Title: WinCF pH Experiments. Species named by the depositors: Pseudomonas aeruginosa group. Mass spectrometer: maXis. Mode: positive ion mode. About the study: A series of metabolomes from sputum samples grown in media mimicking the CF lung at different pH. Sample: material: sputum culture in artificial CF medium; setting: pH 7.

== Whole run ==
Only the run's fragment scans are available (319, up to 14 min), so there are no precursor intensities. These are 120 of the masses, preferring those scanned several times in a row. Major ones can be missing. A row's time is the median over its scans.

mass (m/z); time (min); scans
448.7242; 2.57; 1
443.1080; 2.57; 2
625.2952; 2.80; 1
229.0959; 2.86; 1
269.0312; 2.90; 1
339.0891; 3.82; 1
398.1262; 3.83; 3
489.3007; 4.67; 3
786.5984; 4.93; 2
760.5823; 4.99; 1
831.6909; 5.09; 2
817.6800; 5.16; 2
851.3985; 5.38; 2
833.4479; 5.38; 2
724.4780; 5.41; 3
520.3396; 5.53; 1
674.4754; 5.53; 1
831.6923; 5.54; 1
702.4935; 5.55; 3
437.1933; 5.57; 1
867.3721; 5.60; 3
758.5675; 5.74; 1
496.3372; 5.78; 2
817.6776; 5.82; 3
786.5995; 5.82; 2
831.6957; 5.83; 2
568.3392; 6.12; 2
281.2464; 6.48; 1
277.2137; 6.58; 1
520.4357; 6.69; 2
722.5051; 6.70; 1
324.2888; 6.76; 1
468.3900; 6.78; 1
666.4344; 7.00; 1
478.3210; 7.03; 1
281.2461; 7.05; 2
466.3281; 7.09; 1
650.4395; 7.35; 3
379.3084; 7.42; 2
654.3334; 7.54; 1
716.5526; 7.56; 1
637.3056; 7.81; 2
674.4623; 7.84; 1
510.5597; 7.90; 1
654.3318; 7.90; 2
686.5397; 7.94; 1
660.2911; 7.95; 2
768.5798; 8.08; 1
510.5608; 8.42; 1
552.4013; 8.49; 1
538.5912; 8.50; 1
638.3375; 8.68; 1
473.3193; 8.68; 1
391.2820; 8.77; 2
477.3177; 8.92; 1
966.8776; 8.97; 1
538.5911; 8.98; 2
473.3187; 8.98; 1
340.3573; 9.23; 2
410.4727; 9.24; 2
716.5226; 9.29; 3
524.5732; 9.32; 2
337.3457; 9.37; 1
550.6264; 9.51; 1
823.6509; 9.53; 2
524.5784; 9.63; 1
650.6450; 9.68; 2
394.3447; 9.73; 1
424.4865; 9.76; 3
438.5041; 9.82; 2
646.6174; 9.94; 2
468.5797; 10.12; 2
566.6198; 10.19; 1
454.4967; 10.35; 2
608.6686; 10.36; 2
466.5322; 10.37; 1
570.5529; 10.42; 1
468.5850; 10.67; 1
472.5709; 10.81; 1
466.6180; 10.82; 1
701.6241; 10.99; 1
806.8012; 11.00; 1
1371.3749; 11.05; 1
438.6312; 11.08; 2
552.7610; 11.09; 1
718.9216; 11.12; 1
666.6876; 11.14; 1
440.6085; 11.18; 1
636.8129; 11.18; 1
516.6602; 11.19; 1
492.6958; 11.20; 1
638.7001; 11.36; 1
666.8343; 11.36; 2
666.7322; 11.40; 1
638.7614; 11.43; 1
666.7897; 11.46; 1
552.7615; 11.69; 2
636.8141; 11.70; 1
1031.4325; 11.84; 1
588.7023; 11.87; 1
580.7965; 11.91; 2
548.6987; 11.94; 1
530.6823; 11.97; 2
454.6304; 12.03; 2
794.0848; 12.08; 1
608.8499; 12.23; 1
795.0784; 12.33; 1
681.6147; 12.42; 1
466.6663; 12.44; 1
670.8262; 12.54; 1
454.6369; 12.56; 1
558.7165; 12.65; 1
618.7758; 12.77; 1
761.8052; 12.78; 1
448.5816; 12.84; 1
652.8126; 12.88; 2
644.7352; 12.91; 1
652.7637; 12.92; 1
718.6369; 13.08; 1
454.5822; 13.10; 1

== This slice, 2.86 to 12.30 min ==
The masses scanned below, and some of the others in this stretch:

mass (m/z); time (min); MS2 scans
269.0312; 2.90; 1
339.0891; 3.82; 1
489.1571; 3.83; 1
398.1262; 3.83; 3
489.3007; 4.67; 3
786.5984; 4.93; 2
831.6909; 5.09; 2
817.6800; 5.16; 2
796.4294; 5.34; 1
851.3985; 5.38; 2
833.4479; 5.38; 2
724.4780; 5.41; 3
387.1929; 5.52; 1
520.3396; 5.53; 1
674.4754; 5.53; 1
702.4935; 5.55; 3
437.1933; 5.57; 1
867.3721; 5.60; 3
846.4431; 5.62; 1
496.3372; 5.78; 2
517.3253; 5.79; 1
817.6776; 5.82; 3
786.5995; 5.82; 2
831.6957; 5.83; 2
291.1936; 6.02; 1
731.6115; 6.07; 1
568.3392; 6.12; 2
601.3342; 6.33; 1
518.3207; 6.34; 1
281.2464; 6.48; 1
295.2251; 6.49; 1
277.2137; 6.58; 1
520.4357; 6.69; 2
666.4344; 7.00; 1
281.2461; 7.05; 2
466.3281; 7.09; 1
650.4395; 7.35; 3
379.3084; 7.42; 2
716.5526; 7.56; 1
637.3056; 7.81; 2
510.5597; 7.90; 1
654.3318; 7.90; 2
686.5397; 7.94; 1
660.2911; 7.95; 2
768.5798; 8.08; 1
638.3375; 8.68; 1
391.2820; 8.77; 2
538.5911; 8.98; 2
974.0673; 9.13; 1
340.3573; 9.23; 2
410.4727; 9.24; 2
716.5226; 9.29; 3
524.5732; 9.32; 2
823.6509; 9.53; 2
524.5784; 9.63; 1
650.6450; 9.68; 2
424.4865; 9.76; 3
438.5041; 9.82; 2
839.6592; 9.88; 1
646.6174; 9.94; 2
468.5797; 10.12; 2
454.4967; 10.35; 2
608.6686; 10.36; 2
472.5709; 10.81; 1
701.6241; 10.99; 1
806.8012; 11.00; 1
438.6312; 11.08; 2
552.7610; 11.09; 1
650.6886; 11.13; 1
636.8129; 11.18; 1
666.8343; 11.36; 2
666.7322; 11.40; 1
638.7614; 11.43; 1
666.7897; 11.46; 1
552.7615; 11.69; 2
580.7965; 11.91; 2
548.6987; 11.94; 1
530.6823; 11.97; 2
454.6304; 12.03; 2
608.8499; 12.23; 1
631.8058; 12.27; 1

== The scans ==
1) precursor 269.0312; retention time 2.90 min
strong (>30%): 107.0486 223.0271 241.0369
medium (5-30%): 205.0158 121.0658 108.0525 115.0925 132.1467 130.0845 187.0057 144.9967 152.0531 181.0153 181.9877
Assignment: Losses from the precursor: CO to 241.0369, CH2O2 + H2O to 205.0158. Formula candidates: C11H10ClN2O4+ 0.20. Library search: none.

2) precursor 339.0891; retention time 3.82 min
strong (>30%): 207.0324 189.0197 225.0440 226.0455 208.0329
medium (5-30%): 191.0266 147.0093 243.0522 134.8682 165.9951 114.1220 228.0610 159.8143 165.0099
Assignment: Reads as siloxane background ion. A better scan would help confirm this. (p = 0.91)

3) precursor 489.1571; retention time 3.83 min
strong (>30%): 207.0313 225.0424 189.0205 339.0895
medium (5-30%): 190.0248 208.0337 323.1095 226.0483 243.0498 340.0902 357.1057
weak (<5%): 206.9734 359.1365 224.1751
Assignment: Reads as siloxane background ion. (p = 0.95)

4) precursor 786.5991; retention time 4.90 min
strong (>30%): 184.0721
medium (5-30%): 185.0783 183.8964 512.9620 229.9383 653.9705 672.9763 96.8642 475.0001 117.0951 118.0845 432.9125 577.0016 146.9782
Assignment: Best ion formula, uncertain: C44H85NO8P+. (p = 0.81) Class: Glycerophospholipids.

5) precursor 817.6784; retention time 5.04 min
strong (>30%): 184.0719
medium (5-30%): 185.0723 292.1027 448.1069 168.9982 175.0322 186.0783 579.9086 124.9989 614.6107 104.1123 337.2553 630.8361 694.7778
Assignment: A weak lead: PC O-38:2, C46H90NO7P, [M+NH4]+.

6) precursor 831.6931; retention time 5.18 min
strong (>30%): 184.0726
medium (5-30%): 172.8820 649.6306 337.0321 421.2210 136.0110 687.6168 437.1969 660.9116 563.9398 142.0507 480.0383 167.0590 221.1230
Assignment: A weak lead: SM 42:0;O4, C47H97N2O8P, [M+H-H2O]+. (p = 0.57)

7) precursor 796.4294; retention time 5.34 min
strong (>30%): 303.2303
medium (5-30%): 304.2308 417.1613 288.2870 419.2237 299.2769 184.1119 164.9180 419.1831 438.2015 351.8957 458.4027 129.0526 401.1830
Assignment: Best ion formula, uncertain: C45H58N5O8+. A better scan would help confirm this. (p = 0.79)

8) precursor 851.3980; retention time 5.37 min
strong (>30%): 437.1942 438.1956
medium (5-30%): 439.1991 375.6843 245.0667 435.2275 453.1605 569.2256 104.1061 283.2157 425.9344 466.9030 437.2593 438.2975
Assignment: Best ion formula, uncertain: C48H60NaO12+. A better scan would help confirm this.

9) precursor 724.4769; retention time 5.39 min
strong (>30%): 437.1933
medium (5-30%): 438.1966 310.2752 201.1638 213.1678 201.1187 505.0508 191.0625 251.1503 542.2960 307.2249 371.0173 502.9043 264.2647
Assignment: Best ion formula, uncertain: C41H67NNaO8+. This ion alone may not settle the call. (p = 0.78)

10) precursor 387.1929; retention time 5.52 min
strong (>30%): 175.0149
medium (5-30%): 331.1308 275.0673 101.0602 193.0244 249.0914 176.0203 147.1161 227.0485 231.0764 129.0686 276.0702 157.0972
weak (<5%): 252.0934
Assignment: Losses from the precursor: C4H8 to 331.1308. Best ion formula, uncertain: C19H32O6P+. (p = 0.66).
Candidates for C19H31O6P [M+H]+, with the chance of each: CC(C)(C)c1ccc(OP2(=O)OCC(CO)(CO)CO2)c(C(C)(C)C)c1 (in silico) (18%); something else (82%)

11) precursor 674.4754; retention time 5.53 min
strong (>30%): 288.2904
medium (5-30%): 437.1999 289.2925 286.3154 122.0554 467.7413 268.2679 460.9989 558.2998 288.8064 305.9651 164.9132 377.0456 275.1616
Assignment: Best ion formula, uncertain: C36H69NO8P+. (p = 0.57).
Candidates for C36H68NO8P [M+H]+, with the chance of each: CCCC=CCC=CCCCCCCCC(=O)OCC(O)COP(=O)(O)OCCNC(=O)CCCCCCCCCCCCCC (13%); something else (87%)

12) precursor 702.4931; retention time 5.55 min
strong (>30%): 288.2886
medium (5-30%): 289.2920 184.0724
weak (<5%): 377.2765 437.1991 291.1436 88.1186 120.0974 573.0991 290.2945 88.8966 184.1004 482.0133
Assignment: Best ion formula, uncertain: C41H68NO8+. A better scan would help confirm this. (p = 0.73)

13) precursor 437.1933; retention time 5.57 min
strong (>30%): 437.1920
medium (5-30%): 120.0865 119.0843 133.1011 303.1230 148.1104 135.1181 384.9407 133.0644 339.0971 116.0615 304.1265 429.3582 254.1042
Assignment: Best ion formula, uncertain: C24H30NaO6+.

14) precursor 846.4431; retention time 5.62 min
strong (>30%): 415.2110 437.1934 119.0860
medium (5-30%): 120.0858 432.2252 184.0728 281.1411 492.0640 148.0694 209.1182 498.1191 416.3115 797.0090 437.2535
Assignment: Best ion formula, uncertain: C48H64NO12+. This ion alone may not settle the call. (p = 0.73)

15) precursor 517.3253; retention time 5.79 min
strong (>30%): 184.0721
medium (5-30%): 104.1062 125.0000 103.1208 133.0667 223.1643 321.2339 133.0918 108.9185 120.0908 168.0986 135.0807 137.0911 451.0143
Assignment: By mass alone: 135.0807 C9H11O+, 104.1062 C5H14NO+. Commonly read as 104.1062 (choline), though other structures fit. No confident formula. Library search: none.

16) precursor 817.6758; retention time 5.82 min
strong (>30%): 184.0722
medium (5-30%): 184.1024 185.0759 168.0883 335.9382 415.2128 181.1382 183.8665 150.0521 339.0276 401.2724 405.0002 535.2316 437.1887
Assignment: A weak lead: PC O-38:2, C46H90NO7P, [M+NH4]+. A better scan would help confirm this. (p = 0.62)

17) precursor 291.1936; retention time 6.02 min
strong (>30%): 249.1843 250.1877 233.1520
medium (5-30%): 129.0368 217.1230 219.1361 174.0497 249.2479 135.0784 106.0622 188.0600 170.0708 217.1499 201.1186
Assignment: Composition C18H27O3+; not identified further. A better scan would help confirm this. Much of the strong signal is not assigned to this ion.

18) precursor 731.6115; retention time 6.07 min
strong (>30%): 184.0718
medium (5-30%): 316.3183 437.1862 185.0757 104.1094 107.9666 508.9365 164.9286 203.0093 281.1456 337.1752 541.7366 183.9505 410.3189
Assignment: Best ion formula, uncertain: C41H84N2O6P+. A better scan would help confirm this.

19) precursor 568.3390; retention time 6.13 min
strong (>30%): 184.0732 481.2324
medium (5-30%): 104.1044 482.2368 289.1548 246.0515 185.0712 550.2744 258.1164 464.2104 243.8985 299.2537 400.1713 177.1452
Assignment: Best ion formula, uncertain: C30H51NO7P+. (p = 0.72) Class: Glycerophospholipids.

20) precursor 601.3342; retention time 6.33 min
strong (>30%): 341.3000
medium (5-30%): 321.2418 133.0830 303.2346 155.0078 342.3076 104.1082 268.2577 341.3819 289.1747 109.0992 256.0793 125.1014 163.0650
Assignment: Best ion formula, uncertain: C27H54O12P+. A better scan would help confirm this.

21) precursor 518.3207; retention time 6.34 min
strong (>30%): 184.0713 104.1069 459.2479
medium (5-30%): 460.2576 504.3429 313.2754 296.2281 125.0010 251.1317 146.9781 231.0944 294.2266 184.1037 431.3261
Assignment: Losses from the precursor: C3H9N to 459.2479. Best ion formula, uncertain: C24H50NNaO7P+. (p = 0.84) Class: Glycerophospholipids.

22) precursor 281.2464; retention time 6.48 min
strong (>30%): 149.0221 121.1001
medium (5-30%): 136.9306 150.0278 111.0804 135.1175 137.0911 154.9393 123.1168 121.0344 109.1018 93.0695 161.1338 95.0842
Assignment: Best ion formula, uncertain: C18H33O2+. Much of the strong signal is not assigned to this ion.

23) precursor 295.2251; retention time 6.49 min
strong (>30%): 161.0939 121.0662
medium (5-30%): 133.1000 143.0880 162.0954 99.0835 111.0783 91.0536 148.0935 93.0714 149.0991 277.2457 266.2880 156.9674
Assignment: By mass alone: 91.0536 C7H7+. No confident formula. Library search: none.

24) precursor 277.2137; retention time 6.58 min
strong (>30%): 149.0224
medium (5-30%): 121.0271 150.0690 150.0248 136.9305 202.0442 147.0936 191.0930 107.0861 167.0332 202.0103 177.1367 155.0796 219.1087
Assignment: No confident formula. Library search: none.

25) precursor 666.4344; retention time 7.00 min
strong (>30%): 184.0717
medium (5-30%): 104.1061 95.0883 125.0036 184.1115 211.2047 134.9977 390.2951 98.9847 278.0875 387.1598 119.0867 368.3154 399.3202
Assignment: Likely formula C33H64NO10P ([M+H]+, ion C33H65NO10P+). (p = 0.73)

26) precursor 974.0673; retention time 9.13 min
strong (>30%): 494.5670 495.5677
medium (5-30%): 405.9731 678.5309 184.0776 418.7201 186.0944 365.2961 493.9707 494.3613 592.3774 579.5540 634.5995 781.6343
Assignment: No confident formula. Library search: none.

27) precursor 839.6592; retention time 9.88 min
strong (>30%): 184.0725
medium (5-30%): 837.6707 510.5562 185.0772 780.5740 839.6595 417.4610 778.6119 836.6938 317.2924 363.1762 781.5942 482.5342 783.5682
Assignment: Best ion formula, uncertain: C48H92N2O7P+. This ion alone may not settle the call. (p = 0.58)

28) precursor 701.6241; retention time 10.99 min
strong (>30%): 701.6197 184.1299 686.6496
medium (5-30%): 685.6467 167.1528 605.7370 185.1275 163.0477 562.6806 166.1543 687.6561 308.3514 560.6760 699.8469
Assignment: No confident formula. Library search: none.

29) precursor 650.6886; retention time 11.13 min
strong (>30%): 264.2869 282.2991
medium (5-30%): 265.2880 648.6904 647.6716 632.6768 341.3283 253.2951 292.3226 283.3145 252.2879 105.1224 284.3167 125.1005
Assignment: Losses from the precursor: H2O to 632.6768. No confident formula. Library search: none.

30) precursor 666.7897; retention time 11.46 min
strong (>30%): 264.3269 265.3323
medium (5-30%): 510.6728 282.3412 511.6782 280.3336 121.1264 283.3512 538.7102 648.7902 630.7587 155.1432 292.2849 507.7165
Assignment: By mass alone: 155.1432 C10H19O+. No confident formula. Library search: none.

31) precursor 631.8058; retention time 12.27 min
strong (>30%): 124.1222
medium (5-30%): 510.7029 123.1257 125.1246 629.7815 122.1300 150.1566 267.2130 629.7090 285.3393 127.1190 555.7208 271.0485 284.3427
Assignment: No confident formula. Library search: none.

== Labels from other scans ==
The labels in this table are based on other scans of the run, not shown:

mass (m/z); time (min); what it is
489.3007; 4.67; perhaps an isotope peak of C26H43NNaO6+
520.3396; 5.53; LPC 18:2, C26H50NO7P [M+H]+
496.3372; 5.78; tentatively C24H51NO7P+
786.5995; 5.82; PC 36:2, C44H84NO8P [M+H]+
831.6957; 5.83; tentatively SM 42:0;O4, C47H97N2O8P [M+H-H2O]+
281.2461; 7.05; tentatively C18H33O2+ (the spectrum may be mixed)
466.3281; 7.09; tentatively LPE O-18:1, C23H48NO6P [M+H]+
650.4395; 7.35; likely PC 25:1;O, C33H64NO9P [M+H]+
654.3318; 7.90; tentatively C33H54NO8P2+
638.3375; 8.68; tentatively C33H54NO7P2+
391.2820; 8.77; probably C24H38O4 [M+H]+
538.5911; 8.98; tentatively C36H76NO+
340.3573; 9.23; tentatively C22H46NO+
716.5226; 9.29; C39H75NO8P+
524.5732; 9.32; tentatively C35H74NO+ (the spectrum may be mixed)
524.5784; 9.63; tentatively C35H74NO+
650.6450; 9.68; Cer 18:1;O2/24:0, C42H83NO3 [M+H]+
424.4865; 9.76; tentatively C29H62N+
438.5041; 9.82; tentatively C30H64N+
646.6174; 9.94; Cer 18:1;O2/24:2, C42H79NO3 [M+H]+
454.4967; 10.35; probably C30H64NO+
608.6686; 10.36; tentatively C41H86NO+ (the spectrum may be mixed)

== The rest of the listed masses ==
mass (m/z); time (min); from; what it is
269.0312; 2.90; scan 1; unlabelled
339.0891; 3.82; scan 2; probably a siloxane background ion
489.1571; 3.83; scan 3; probably a siloxane background ion
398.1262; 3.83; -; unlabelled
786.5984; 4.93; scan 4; tentatively C44H85NO8P+
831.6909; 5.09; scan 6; tentatively SM 42:0;O4, C47H97N2O8P [M+H-H2O]+
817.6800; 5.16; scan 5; tentatively PC O-38:2, C46H90NO7P [M+NH4]+
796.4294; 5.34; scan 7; tentatively C45H58N5O8+
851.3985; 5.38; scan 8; tentatively C48H60NaO12+
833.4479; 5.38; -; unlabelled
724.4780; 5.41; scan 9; tentatively C41H67NNaO8+
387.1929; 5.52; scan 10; tentatively C19H32O6P+
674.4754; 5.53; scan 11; tentatively C36H69NO8P+
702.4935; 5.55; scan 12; tentatively C41H68NO8+
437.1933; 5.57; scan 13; tentatively C24H30NaO6+
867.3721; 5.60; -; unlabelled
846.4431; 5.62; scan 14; tentatively C48H64NO12+
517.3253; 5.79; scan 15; unlabelled
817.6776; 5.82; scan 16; tentatively PC O-38:2, C46H90NO7P [M+NH4]+
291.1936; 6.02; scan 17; probably C18H27O3+ (the spectrum may be mixed)
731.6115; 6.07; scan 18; tentatively C41H84N2O6P+
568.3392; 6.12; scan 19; tentatively C30H51NO7P+
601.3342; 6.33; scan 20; tentatively C27H54O12P+
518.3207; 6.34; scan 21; tentatively C24H50NNaO7P+
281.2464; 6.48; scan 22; tentatively C18H33O2+ (the spectrum may be mixed)
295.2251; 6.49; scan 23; unlabelled
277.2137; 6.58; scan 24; unlabelled
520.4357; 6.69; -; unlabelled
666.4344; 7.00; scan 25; probably C33H64NO10P [M+H]+
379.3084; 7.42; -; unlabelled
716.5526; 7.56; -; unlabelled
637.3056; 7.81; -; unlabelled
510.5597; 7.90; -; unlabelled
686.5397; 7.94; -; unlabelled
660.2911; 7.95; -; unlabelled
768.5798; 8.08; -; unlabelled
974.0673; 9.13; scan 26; unlabelled
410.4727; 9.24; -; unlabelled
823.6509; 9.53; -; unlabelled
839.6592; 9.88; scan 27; tentatively C48H92N2O7P+
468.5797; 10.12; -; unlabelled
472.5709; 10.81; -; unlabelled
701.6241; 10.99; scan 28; unlabelled
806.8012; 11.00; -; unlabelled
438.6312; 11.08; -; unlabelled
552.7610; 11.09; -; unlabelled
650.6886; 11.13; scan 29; unlabelled
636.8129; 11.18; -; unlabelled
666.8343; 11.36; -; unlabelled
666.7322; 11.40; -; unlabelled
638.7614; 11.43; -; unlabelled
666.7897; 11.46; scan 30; unlabelled
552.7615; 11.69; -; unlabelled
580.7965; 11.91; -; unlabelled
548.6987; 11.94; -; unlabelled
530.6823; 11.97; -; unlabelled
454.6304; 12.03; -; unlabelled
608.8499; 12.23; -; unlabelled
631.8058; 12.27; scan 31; unlabelled